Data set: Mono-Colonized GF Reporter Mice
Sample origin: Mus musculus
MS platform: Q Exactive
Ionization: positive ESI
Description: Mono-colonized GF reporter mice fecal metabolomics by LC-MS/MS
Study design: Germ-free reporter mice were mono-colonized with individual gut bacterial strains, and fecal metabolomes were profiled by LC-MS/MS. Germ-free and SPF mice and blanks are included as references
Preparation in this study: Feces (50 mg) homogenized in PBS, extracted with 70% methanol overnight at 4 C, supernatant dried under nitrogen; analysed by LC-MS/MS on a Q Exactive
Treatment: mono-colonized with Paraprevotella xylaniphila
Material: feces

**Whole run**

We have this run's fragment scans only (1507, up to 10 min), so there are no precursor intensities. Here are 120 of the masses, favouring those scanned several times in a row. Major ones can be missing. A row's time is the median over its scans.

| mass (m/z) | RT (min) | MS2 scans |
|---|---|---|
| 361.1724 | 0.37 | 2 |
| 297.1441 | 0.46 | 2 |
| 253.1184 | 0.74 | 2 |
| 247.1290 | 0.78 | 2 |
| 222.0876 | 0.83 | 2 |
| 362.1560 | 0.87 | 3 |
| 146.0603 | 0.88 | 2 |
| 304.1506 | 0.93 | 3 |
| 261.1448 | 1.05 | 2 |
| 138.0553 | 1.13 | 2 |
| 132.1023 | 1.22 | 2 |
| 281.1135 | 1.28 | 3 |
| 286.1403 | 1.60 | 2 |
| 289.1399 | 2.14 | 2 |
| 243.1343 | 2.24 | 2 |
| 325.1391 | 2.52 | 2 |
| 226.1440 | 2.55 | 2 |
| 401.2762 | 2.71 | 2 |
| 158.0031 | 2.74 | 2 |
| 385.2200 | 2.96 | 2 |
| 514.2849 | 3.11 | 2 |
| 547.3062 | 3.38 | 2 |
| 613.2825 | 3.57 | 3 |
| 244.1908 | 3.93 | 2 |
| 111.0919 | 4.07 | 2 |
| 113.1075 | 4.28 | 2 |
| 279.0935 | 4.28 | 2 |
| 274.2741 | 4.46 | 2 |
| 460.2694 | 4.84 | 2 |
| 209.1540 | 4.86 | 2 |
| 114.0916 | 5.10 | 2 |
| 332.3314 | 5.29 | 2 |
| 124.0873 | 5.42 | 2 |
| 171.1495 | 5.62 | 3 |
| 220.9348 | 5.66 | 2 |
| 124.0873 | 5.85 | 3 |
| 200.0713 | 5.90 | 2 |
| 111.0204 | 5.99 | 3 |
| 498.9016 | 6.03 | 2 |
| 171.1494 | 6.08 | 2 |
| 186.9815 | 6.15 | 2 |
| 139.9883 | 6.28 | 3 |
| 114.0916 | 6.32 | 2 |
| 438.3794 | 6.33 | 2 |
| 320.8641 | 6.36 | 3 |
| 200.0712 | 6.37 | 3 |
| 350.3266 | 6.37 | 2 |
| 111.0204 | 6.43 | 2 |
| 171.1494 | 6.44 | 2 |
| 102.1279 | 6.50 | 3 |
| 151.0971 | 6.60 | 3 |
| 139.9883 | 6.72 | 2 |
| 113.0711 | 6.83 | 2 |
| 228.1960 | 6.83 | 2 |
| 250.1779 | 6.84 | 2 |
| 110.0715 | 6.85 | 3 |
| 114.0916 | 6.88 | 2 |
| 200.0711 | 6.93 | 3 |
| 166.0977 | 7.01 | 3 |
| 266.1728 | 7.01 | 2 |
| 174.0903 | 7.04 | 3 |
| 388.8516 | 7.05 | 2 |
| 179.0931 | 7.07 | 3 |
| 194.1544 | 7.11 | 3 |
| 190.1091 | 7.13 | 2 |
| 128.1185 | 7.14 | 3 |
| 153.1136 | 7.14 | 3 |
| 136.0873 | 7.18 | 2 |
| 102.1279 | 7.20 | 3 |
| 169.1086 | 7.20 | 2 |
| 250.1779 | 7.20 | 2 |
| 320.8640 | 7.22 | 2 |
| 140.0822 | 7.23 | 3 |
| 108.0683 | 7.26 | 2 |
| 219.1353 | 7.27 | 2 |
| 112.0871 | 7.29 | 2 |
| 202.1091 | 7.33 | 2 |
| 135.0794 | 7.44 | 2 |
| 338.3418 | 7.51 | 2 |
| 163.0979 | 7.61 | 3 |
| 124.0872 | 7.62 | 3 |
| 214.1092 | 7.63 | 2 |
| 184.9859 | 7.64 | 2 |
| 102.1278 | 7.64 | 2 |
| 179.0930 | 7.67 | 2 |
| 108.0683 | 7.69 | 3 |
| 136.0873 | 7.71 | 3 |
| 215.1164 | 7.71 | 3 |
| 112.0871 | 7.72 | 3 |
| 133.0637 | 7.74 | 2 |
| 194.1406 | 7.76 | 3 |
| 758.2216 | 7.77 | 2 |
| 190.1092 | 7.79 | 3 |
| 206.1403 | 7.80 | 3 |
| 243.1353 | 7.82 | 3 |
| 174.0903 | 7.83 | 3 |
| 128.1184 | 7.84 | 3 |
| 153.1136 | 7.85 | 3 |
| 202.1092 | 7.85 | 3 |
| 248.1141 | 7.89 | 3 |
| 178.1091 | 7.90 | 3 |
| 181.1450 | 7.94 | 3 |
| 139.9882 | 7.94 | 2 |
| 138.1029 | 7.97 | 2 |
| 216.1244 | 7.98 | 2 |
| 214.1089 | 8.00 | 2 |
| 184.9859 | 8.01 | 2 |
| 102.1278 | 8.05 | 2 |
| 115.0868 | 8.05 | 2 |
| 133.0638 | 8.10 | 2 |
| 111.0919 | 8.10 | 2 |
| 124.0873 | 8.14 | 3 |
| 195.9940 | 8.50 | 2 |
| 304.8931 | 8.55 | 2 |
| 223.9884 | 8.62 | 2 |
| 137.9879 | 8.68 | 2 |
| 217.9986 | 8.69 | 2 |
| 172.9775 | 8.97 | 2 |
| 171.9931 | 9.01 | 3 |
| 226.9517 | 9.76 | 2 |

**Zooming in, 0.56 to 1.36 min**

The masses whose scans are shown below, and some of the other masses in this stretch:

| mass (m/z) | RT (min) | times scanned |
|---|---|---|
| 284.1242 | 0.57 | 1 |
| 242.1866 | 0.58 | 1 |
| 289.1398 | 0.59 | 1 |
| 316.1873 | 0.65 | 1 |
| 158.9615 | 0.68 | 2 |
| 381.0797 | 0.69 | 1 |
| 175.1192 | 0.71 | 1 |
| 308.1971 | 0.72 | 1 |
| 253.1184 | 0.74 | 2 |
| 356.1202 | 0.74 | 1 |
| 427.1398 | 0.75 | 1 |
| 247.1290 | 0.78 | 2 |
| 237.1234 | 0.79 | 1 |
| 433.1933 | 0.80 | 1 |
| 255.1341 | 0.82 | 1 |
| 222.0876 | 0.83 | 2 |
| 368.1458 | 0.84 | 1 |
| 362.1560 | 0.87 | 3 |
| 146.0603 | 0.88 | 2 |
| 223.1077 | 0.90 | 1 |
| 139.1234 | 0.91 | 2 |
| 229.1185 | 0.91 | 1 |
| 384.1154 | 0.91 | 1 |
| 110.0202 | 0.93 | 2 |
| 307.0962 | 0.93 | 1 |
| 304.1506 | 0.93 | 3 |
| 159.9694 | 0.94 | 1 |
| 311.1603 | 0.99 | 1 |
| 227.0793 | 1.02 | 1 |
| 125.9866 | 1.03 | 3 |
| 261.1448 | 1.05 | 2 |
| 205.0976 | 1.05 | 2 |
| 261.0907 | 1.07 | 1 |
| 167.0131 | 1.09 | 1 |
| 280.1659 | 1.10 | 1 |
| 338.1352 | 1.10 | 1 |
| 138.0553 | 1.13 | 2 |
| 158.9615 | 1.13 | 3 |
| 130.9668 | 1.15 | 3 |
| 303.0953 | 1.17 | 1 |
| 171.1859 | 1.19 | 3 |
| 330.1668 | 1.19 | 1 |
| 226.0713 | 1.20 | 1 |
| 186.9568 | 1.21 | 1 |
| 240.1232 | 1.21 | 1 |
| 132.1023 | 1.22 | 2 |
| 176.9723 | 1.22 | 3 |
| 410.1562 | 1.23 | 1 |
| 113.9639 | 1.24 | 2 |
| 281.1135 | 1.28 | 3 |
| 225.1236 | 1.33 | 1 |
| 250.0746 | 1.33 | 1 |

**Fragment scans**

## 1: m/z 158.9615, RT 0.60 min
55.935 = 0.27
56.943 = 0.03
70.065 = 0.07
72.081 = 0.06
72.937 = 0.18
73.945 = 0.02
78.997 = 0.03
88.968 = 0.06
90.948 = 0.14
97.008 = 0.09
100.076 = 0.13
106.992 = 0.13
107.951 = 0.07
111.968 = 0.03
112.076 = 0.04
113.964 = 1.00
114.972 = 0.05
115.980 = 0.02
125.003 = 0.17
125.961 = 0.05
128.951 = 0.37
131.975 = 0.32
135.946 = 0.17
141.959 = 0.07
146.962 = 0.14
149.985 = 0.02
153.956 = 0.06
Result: Likely salt cluster ion. Confidence 0.80.

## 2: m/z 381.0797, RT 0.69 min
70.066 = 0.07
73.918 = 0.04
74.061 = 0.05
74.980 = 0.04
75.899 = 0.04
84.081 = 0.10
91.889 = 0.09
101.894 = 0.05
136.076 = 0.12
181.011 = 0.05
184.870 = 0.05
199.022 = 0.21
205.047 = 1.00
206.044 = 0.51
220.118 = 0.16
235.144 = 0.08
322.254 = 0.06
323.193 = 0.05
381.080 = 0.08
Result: C15H18NaO10+; most likely C15H18O10 as [M+Na]+. No structure assigned. Confidence 0.88. Likely class: Organooxygen compounds. Another ion of the same compound would help confirm this.
Peaks:
181.011: C6H6NaO5+
199.022: C6H8NaO6+
205.047: C9H10NaO4+
381.080: precursor

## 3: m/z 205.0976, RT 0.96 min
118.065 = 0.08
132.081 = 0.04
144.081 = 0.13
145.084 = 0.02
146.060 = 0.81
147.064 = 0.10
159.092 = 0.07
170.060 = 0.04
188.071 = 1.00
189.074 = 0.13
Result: Tryptophan, C11H12N2O2, [M+H]+, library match (level 2). SMILES NC(Cc1c[nH]c2ccccc12)C(=O)O Ambiguous: O=C(O)CNCc1c[nH]c2ccccc12 fits too. (Indoles and derivatives).
Peaks:
118.065: C8H8N+ (loss of C3H5NO2)
132.081: C9H10N+ (loss of C2H3NO2)
144.081: C10H10N+ (loss of CH3NO2)
146.060: C9H8NO+ (loss of C2H5NO)
159.092: C10H11N2+ (loss of CH2O2)
170.060: C11H8NO+ (loss of H2O + NH3)
188.071: C11H10NO2+ (loss of NH3)

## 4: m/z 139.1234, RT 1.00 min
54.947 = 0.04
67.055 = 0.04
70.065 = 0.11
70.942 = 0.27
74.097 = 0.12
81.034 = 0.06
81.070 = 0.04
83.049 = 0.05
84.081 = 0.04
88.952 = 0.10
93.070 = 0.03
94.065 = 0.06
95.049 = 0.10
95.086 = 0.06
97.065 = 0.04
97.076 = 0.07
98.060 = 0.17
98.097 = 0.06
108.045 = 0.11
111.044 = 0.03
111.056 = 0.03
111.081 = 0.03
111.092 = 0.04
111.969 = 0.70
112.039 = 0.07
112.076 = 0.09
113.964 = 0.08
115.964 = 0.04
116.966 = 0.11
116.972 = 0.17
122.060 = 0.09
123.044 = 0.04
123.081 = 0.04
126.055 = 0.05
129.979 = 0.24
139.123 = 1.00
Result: Best ion formula, uncertain: C8H15N2+. The call may need more than this one scan. Some main peaks are unassigned, so the spectrum may be mixed.

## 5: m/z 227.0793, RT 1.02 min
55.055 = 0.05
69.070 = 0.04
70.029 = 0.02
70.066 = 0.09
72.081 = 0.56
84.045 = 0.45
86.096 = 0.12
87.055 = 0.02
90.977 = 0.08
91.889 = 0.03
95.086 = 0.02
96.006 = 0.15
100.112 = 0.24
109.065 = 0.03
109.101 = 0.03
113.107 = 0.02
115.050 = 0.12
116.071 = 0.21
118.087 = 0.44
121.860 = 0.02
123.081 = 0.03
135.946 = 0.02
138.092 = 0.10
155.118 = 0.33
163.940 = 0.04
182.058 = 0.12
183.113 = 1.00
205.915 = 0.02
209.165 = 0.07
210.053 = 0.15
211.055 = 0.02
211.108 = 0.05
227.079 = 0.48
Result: Appears at about the same time as scan 3, and the two masses fit one molecule, C11H12N2O2, as [M+H]+ there and [M+Na]+ here. The ion is then C11H12N2NaO2+.

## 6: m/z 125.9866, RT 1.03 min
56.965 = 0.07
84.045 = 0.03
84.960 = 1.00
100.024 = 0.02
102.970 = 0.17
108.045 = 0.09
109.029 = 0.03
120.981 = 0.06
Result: Likely calcium adduct ion: CaC3H4NO2+. Confidence 0.65.

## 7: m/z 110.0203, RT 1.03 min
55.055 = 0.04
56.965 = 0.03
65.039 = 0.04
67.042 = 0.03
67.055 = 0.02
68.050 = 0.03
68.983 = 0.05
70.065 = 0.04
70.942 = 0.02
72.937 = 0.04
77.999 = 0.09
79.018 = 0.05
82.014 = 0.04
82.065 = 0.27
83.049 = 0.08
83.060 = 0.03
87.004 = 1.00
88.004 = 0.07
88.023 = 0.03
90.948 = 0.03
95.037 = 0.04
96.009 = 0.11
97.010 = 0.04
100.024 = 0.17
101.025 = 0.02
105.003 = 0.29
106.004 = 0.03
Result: Likely inorganic or metal-containing ion. Confidence 0.91.

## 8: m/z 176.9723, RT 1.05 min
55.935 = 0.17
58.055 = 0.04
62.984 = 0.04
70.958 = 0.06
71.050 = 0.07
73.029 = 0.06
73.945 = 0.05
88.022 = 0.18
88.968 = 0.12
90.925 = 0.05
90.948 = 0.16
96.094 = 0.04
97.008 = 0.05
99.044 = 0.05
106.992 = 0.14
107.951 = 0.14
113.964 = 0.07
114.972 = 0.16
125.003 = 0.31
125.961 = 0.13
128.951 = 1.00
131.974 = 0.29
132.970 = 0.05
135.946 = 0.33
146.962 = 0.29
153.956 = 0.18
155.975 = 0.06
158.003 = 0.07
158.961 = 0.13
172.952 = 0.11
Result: Likely inorganic or metal-containing ion. Confidence 0.80.

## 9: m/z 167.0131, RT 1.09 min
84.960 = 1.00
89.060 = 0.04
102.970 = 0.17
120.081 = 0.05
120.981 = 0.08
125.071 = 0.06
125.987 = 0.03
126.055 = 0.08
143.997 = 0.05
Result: Likely inorganic or metal-containing ion. Confidence 0.80.

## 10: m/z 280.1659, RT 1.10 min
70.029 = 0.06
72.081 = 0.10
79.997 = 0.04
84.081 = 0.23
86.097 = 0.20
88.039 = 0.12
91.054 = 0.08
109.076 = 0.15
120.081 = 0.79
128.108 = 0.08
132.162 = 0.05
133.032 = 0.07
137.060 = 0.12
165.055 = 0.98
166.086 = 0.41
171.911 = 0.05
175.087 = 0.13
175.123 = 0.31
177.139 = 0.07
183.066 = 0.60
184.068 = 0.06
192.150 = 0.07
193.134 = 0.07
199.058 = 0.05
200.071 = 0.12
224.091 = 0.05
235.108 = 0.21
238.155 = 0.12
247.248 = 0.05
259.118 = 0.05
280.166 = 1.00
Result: Best ion formula, uncertain: C14H22N3O3+. Confidence 0.53.
Peaks:
70.029: C3H4NO+
72.081: C4H10N+
84.081: C5H10N+
86.097: C5H12N+
88.039: C3H6NO2+
91.054: C7H7+
109.076: C6H9N2+
120.081: C8H10N+
128.108: C7H14NO+
137.060: C8H9O2+
165.055: C9H9O3+
166.086: C9H12NO2+
175.087: C10H11N2O+
175.123: C11H15N2+
177.139: C11H17N2+
192.150: C11H18N3+ (loss of C3H4O3)
193.134: C11H17N2O+ (loss of C3H5NO2)
235.108: C12H15N2O3+ (loss of C2H7N)
238.155: C12H20N3O2+ (loss of C2H2O)
280.166: precursor

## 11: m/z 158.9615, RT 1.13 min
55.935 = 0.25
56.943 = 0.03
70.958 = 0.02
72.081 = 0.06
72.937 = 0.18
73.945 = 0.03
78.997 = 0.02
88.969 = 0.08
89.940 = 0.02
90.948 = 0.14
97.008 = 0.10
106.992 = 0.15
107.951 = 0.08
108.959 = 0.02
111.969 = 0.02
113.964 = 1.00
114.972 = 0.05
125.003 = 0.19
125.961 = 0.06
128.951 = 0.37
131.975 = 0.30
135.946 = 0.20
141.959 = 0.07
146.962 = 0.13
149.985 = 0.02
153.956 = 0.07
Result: Likely salt cluster ion. Confidence 0.80.

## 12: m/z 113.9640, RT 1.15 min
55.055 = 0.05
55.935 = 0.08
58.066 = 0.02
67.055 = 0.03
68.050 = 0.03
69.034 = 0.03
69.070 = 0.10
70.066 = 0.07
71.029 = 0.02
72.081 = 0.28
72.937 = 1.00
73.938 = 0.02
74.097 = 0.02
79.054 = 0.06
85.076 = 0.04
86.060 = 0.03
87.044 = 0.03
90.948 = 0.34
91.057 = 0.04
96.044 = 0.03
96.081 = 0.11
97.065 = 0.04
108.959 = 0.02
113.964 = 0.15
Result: Likely iron adduct ion: FeC2H4NO+. A better scan would help confirm this. Confidence 0.95.

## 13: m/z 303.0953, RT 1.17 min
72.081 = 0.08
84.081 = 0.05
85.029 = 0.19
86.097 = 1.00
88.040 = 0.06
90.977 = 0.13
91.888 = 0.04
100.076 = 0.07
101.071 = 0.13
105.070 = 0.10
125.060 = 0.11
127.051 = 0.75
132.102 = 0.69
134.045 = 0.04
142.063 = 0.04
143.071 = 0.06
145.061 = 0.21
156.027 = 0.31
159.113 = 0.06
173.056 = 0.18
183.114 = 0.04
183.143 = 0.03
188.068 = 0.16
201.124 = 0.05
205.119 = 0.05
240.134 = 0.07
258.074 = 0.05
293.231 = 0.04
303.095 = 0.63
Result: Tentatively Asp-Phe, NC(CC(=O)O)C(=O)NC(Cc1ccccc1)C(=O)O or a related isomer (C13H16N2O5, [M+Na]+). Confidence 0.65. Likely class: Carboxylic acids and derivatives.
Peaks:
72.081: C4H10N+
84.081: C5H10N+
85.029: C4H5O2+
86.097: C5H12N+
88.040: C3H6NO2+
100.076: C5H10NO+
101.071: C4H9N2O+
105.070: C8H9+
125.060: C7H9O2+
127.051: C5H7N2O2+
142.063: C8H9NNa+
143.071: C7H11O3+
145.061: C5H9N2O3+
156.027: C4H7NNaO4+
173.056: C6H9N2O4+
188.068: C9H11NNaO2+
258.074: C12H13NNaO4+ (loss of CH3NO)
303.095: precursor

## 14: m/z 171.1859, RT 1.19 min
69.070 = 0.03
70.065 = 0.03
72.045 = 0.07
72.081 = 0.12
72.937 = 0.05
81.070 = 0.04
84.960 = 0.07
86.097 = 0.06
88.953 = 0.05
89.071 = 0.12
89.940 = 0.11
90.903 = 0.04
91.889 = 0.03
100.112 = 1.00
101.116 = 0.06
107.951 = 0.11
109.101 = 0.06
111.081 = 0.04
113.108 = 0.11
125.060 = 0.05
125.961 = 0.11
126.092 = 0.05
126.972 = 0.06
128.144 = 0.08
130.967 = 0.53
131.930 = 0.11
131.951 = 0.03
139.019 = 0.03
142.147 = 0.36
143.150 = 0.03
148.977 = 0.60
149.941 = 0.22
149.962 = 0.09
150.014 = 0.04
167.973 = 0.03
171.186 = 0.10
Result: C10H23N2+; most likely C10H22N2 as [M+H]+. No structure assigned. Some main peaks are unassigned, so the spectrum may be mixed.

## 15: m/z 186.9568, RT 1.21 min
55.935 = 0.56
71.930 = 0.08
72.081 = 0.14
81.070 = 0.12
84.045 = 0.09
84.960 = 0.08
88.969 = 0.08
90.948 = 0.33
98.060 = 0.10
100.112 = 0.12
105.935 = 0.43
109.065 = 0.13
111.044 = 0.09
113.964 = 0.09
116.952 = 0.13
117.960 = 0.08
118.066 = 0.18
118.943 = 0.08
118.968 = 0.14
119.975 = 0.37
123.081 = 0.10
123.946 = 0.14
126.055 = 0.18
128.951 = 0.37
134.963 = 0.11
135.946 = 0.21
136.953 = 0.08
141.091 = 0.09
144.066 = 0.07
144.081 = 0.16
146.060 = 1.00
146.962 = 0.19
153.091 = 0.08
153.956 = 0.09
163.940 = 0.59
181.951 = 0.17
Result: Likely inorganic or metal-containing ion. Confidence 0.80.

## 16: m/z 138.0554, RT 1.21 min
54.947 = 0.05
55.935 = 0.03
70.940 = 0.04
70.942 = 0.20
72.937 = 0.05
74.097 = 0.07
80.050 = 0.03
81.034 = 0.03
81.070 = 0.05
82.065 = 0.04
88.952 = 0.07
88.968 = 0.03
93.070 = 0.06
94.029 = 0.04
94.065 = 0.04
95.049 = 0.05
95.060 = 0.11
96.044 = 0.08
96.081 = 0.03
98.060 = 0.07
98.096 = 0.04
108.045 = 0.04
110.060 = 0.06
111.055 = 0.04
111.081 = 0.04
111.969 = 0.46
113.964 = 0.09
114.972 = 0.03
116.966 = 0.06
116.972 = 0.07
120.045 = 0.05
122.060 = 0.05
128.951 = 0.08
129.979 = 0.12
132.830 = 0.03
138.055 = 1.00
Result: Composition C7H8NO2+; not identified further. A better scan would help confirm this.

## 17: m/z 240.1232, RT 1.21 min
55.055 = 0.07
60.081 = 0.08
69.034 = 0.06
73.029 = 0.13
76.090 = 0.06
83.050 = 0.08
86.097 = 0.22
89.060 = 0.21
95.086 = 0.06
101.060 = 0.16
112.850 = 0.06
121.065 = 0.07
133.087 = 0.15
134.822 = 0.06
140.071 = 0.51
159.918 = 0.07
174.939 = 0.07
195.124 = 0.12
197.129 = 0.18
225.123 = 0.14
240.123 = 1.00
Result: Best ion formula, uncertain: C12H18NO4+. Confidence 0.63.
Peaks:
55.055: C4H7+
60.081: C3H10N+
69.034: C4H5O+
73.029: C3H5O2+
83.050: C5H7O+
86.097: C5H12N+
89.060: C4H9O2+
95.086: C7H11+
101.060: C5H9O2+
121.065: C8H9O+
133.087: C6H13O3+
140.071: C7H10NO2+
240.123: precursor

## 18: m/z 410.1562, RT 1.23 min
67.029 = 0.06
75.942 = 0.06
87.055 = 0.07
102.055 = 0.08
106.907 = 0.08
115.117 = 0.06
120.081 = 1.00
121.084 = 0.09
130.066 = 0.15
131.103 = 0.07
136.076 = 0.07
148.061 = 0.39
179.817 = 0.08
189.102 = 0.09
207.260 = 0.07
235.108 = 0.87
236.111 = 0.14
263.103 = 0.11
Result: Tentatively Asp-Phe-Glu, NC(CC(=O)O)C(=O)NC(Cc1ccccc1)C(=O)NC(CCC(=O)O)C(=O)O or a related isomer (C18H23N3O8, [M+H]+). Confidence 0.60.
Peaks:
67.029: C3H3N2+
87.055: C3H7N2O+
102.055: C4H8NO2+
120.081: C8H10N+
130.066: C9H8N+
136.076: C8H10NO+
148.061: C5H10NO4+
189.102: C11H13N2O+
235.108: C12H15N2O3+
263.103: C13H15N2O4+

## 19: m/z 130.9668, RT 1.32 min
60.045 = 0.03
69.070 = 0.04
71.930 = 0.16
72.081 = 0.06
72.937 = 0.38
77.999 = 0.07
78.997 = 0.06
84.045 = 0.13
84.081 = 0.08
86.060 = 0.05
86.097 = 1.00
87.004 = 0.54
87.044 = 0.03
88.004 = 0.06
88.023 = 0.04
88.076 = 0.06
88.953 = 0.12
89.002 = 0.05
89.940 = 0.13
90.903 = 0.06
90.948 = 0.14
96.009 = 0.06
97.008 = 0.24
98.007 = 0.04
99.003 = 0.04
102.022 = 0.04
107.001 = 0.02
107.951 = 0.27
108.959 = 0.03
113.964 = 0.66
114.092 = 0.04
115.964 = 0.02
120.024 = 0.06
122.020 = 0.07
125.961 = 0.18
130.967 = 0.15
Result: Likely iron adduct ion: FeC2H5NO2+. A better scan would help confirm this. Confidence 0.95.

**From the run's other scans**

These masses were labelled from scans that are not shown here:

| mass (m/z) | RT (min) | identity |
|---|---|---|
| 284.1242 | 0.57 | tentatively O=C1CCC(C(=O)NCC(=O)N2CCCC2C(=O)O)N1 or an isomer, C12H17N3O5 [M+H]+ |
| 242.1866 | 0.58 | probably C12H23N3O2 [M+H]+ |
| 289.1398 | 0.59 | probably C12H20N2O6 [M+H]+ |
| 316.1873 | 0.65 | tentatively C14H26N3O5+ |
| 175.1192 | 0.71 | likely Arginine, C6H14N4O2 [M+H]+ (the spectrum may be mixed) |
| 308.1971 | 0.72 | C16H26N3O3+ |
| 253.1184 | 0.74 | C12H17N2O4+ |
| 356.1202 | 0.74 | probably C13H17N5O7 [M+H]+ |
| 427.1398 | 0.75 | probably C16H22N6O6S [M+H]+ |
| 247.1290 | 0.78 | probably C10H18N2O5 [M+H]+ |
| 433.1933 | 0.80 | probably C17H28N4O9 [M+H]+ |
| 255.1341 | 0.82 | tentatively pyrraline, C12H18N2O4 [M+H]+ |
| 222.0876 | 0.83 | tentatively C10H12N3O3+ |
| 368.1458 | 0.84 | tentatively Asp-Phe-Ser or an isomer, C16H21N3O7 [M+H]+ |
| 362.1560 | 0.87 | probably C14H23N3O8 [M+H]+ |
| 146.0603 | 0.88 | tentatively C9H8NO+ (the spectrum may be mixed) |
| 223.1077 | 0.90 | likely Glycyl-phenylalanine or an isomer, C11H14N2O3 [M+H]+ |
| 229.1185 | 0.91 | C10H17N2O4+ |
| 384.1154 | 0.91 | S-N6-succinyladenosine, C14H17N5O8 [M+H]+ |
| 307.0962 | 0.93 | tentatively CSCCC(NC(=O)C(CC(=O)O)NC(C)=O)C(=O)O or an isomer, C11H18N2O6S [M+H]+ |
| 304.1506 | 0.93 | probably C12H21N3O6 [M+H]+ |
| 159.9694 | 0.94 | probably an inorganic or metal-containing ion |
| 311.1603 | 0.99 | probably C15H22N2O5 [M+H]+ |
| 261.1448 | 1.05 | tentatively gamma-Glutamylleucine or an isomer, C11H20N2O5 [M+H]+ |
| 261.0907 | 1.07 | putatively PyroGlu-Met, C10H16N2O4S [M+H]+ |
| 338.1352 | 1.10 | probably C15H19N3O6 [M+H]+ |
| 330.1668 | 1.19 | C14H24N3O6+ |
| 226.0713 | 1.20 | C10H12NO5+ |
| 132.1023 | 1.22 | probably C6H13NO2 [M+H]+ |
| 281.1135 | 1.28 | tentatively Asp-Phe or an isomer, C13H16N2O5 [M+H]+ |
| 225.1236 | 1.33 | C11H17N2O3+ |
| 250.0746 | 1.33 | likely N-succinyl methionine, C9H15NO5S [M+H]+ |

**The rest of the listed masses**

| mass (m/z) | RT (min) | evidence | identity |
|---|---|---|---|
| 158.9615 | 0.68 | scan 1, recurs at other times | probably a salt cluster ion (perhaps background, or a peak's tail) |
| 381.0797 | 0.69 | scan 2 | probably C15H18O10 [M+Na]+ |
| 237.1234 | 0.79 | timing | probably [M+H-H2O]+ of the molecule that gives 255.1341 (tentatively pyrraline) |
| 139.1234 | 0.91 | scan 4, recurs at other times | tentatively C8H15N2+ (the spectrum may be mixed) (perhaps background, or a peak's tail) |
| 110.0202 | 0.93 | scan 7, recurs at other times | probably an inorganic or metal-containing ion (perhaps background, or a peak's tail) |
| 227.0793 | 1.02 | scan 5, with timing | probably [M+Na]+ of the molecule that gives 205.0976 (putatively Tryptophan or an isomer) |
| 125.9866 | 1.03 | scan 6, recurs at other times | probably a calcium adduct ion (perhaps background, or a peak's tail) |
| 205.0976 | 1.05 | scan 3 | putatively Tryptophan or an isomer, C11H12N2O2 [M+H]+ |
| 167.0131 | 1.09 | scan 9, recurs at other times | probably an inorganic or metal-containing ion (perhaps background, or a peak's tail) |
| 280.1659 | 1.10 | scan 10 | tentatively C14H22N3O3+ |
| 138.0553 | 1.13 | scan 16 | probably C7H8NO2+ |
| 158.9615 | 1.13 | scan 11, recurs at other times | probably a salt cluster ion (perhaps background, or a peak's tail) |
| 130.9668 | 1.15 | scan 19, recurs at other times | probably an iron adduct ion (perhaps background, or a peak's tail) |
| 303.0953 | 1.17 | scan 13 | tentatively Asp-Phe or an isomer, C13H16N2O5 [M+Na]+ |
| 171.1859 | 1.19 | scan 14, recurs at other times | probably C10H22N2 [M+H]+ (the spectrum may be mixed) (perhaps background, or a peak's tail) |
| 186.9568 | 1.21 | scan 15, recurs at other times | probably an inorganic or metal-containing ion (perhaps background, or a peak's tail) |
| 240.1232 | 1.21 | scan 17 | tentatively C12H18NO4+ |
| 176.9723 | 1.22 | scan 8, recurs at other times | probably an inorganic or metal-containing ion (perhaps background, or a peak's tail) |
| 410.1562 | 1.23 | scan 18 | tentatively Asp-Phe-Glu or an isomer, C18H23N3O8 [M+H]+ |
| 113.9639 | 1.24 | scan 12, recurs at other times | probably an iron adduct ion (perhaps background, or a peak's tail) |

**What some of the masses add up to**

- At 0.82 min, 2 masses probably come from one molecule, tentatively pyrraline (C12H18N2O4): 255.1341 [M+H]+ and 237.1234 [M+H-H2O]+.
- At 1.05 min, 2 masses probably come from one molecule, putatively Tryptophan or an isomer (C11H12N2O2): 205.0976 [M+H]+ and 227.0793 [M+Na]+.